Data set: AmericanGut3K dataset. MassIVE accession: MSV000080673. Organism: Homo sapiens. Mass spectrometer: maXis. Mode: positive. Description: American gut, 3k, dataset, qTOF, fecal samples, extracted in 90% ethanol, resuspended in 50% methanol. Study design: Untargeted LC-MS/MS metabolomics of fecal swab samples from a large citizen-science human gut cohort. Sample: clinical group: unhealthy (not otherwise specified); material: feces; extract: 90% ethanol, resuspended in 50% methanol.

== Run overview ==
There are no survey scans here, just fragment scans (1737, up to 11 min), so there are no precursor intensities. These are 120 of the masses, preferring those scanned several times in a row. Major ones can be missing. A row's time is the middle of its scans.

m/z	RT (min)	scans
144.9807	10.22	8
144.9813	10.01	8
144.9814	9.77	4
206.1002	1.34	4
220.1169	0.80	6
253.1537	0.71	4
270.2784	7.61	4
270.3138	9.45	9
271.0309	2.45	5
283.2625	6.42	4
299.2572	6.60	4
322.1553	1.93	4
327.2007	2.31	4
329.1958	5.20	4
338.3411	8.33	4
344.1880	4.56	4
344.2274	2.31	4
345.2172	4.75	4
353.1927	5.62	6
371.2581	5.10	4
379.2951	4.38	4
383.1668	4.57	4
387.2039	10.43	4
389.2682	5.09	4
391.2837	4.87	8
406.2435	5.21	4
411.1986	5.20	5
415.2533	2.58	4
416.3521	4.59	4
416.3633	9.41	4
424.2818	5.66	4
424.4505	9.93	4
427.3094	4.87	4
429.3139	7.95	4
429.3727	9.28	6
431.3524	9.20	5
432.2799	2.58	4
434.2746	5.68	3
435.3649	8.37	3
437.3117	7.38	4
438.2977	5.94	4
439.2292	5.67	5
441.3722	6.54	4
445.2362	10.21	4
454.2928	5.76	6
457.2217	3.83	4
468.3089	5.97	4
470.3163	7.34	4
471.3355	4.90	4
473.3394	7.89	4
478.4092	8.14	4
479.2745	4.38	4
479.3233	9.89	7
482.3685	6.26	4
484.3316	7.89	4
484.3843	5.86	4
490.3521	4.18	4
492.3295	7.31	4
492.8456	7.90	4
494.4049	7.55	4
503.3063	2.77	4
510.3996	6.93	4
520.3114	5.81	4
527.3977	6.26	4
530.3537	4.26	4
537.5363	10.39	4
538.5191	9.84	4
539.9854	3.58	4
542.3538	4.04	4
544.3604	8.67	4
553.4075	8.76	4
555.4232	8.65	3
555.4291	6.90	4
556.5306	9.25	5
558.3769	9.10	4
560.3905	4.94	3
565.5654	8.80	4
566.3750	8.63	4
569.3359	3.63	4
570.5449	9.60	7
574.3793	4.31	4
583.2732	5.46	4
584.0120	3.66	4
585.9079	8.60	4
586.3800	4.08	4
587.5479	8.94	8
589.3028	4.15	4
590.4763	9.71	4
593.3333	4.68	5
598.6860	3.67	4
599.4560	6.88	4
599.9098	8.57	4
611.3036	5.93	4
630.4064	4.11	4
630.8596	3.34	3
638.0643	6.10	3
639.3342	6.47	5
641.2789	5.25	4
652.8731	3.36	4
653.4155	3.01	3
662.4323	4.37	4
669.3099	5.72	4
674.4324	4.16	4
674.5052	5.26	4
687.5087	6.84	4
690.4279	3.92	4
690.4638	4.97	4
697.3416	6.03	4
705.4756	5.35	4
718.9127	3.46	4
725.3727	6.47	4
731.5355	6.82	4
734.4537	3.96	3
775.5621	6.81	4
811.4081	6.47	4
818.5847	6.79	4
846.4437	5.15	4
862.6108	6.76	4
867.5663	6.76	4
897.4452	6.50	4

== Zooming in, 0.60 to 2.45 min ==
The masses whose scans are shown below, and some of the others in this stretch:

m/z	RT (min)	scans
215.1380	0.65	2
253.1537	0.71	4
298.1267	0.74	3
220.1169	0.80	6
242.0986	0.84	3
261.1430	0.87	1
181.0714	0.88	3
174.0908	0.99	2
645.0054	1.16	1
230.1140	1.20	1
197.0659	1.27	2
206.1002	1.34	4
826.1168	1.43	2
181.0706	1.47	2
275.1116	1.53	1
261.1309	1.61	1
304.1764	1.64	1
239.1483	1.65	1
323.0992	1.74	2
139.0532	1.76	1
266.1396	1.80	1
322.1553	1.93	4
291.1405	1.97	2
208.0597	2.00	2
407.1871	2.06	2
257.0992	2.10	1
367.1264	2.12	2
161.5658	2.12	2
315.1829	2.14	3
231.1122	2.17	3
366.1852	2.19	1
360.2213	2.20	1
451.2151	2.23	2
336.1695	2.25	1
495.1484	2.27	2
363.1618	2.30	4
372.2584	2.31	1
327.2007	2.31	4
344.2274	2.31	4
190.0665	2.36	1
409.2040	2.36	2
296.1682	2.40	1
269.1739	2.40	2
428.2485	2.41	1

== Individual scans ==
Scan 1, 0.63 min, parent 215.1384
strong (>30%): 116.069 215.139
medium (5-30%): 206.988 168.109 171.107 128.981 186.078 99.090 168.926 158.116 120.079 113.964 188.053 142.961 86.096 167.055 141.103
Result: Ion formula C10H19N2O3+; adduct and structure open. A better scan would help confirm this. Some main peaks are unassigned, so the spectrum may be mixed.

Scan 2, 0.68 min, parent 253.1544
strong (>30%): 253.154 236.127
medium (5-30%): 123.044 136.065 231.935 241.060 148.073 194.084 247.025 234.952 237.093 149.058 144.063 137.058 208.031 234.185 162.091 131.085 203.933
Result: Best ion formula, uncertain: C13H21N2O3+.

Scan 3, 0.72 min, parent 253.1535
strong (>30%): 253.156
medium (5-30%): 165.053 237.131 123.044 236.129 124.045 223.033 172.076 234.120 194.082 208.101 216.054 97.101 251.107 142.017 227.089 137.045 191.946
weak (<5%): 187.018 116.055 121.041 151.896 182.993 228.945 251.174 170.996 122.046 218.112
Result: Small ions: 123.044 C7H7O2+, 97.101 C7H13+. Formula: undetermined. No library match.

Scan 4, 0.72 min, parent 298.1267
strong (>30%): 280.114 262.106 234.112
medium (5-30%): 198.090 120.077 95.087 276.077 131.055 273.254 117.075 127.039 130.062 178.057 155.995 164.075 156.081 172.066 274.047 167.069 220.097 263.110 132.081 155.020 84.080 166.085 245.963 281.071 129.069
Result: Ion formula C14H20NO6+; adduct and structure open. A better scan would help confirm this.

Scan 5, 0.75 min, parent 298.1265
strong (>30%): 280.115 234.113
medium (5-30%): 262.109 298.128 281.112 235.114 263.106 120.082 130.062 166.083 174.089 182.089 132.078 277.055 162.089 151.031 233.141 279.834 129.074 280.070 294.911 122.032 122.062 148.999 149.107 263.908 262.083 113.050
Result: Ion formula C14H20NO6+; adduct and structure open. A better scan would help confirm this.

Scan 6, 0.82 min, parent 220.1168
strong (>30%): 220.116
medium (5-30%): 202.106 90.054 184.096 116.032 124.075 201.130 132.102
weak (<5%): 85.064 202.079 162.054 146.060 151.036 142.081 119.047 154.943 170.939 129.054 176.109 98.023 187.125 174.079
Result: Level 3: C9H17NO5 | [M+H]+ | pantothenic acid or isomer | CC(C)(CO)C(O)C(=O)NCCC(=O)O. Class: Organic oxygen compounds > Organooxygen compounds.
Peak assignments:
- 90.054: C3H8NO2+
- 98.023: C4H4NO2+
- 124.075: C7H10NO+
- 184.096: C9H14NO3+ loss of 2 H2O
- 202.106: C9H16NO4+ loss of H2O
- 220.116: C9H18NO5+ precursor

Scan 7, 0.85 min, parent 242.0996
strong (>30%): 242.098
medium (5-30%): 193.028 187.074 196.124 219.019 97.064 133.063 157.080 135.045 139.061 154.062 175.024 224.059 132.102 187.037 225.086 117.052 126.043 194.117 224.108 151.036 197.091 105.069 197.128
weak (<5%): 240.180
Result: Elutes with scan 6, and together they fit one molecule, C9H17NO5, as [M+H]+ there and [M+Na]+ here. So this ion is probably C9H17NNaO5+.

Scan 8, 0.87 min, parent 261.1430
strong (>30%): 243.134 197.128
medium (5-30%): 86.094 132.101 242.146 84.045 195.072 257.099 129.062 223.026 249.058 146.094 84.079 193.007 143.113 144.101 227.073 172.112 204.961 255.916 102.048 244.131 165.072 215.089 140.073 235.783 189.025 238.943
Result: Ion C11H21N2O5+, likely [M+H]+ of C11H20N2O5; structure open. Class: Carboxylic acids and derivatives. A better scan would help confirm this.
Possible structures for C11H20N2O5 [M+H]+ (probability):
- gamma-Glutamylleucine, CC(C)CC(NC(=O)CCC(N)C(=O)O)C(=O)O, p=26%
- Glu-Leu, CC(C)CC(NC(=O)C(N)CCC(=O)O)C(=O)O, p=6%
- gamma-Glu-Ile, CCC(C)C(NC(=O)CCC(N)C(=O)O)C(=O)O, p=3%
- not listed, p=65%
Peak assignments:
- 84.045: C4H6NO+
- 132.101: C6H14NO2+
- 144.101: C7H14NO2+
- 197.128: C10H17N2O2+ loss of CH2O2 + H2O
- 243.134: C11H19N2O4+ loss of H2O

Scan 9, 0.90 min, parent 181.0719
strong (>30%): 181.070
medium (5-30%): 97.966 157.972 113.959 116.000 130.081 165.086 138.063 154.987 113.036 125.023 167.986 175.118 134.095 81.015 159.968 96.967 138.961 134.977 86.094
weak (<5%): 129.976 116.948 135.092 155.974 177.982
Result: Ion formula C7H9N4O2+; adduct and structure open. A better scan would help confirm this.

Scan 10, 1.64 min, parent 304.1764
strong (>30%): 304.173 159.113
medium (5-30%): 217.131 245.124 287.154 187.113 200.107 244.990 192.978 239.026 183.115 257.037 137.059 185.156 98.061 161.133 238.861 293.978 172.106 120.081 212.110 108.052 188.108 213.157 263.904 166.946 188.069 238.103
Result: Formula: undetermined. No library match.

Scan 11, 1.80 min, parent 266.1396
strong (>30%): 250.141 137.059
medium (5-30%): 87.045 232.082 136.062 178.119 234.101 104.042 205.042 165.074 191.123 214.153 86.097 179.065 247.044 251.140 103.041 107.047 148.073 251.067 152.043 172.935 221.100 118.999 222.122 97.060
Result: Best ion formula, uncertain: C14H20NO4+. Some main peaks are unassigned, so the spectrum may be mixed.

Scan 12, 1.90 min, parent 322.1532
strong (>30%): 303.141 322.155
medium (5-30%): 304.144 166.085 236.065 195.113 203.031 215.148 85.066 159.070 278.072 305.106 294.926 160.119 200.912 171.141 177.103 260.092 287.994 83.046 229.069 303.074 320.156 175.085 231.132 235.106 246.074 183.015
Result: Best ion formula, uncertain: C19H20N3O2+. A better scan would help confirm this.

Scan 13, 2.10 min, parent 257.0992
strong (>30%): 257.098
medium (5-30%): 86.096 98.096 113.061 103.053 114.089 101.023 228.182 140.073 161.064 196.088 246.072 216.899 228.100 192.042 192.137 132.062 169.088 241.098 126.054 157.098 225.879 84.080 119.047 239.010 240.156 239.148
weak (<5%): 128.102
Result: Small ions: 103.053 C8H7+, 101.023 C4H5O3+, 98.096 C6H12N+, 86.096 C5H12N+, 84.080 C5H10N+. Commonly read as 86.096 (leucine or isoleucine immonium), 84.080 (lysine or pipecolate immonium), though other structures fit. Formula: undetermined. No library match.

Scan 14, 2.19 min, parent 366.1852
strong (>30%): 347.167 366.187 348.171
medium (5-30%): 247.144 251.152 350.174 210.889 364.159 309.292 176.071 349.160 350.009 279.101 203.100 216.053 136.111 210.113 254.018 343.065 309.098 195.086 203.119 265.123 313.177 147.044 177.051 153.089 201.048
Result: Ranked ion formulas (unconfirmed): C18H28N3O3S+, score 0.30. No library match.

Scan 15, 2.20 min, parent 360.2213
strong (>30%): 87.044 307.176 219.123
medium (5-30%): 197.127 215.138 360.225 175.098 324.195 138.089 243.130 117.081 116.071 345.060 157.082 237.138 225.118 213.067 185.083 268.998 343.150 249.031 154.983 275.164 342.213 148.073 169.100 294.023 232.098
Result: Small ions: 116.071 C5H10NO2+, 87.044 C4H7O2+. Formula: undetermined. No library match.

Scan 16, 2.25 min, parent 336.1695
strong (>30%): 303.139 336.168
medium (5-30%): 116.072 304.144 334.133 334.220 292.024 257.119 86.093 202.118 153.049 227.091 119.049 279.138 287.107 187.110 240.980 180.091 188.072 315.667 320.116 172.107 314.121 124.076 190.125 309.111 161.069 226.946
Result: Best ion formula, uncertain: C20H22N3O2+. A better scan would help confirm this.

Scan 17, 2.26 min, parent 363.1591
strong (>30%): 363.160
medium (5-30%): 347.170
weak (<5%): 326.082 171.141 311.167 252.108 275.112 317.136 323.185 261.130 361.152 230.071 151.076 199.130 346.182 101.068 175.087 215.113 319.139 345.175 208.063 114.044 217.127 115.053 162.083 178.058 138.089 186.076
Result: Small ions: 151.076 C9H11O2+. Formula: undetermined. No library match.

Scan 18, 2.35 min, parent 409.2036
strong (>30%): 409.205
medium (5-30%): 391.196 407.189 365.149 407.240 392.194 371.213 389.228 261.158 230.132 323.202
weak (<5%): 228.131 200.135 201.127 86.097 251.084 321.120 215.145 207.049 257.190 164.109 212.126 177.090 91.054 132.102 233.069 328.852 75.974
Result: Mass differences fit C3H2O3 to 323.202. Small ions: 91.054 C7H7+, 86.097 C5H12N+. Commonly read as 91.054 (benzyl or tropylium), 86.097 (leucine or isoleucine immonium), though other structures fit. Formula: undetermined. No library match.

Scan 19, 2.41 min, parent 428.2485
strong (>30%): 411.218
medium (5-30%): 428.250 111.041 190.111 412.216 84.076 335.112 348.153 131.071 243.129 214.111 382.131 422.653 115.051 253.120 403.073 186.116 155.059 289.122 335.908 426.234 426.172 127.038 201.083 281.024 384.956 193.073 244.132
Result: Best ion formula, uncertain: C19H34N5O6+. A better scan would help confirm this.

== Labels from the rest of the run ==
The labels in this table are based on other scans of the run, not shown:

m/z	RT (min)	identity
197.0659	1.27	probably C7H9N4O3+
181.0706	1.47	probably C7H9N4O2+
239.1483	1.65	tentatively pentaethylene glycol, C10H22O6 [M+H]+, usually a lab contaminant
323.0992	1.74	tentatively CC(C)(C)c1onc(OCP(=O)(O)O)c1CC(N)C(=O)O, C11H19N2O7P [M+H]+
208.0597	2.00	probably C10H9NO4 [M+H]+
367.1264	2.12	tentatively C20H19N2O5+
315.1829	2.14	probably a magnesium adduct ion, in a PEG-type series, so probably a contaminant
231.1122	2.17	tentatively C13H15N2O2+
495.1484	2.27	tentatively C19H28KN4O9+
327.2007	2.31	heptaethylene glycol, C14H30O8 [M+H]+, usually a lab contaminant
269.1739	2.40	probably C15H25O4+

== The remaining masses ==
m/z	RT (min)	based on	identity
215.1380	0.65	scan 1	probably C10H19N2O3+ (the spectrum may be mixed)
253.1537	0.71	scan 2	tentatively C13H21N2O3+
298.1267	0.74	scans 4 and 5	probably C14H20NO6+
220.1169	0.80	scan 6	tentatively pantothenic acid or an isomer, C9H17NO5 [M+H]+
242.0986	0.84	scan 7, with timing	probably [M+Na]+ of the molecule that gives 220.1169 (tentatively pantothenic acid or an isomer)
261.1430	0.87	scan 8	probably C11H20N2O5 [M+H]+
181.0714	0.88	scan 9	probably C7H9N4O2+
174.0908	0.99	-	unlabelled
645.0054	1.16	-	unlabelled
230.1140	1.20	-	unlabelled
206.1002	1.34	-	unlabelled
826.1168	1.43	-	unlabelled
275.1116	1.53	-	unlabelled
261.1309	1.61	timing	probably [M+Na]+ of the molecule that gives 239.1483 (tentatively pentaethylene glycol), usually a lab contaminant
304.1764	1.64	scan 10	unlabelled
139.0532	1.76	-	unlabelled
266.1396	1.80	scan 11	tentatively C14H20NO4+ (the spectrum may be mixed)
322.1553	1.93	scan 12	tentatively C19H20N3O2+
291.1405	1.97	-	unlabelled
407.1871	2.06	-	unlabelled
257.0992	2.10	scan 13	unlabelled
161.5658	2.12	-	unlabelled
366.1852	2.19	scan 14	unlabelled
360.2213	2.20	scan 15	unlabelled
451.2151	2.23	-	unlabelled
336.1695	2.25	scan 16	tentatively C20H22N3O2+
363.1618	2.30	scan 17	unlabelled
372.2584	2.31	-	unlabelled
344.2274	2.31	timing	probably [M+NH4]+ of the molecule that gives 327.2007 (heptaethylene glycol), usually a lab contaminant
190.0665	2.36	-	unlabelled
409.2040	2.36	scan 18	unlabelled
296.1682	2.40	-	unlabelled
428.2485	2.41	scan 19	tentatively C19H34N5O6+

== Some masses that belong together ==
- At 0.80 min, 2 masses probably come from one molecule, tentatively pantothenic acid or an isomer (C9H17NO5): 220.1169 [M+H]+ and 242.0986 [M+Na]+.
- At 1.65 min, 2 masses probably come from one molecule, tentatively pentaethylene glycol (C10H22O6), usually a lab contaminant: 239.1483 [M+H]+ and 261.1309 [M+Na]+.
- At 2.31 min, 2 masses probably come from one molecule, heptaethylene glycol (C14H30O8), usually a lab contaminant: 327.2007 [M+H]+ and 344.2274 [M+NH4]+.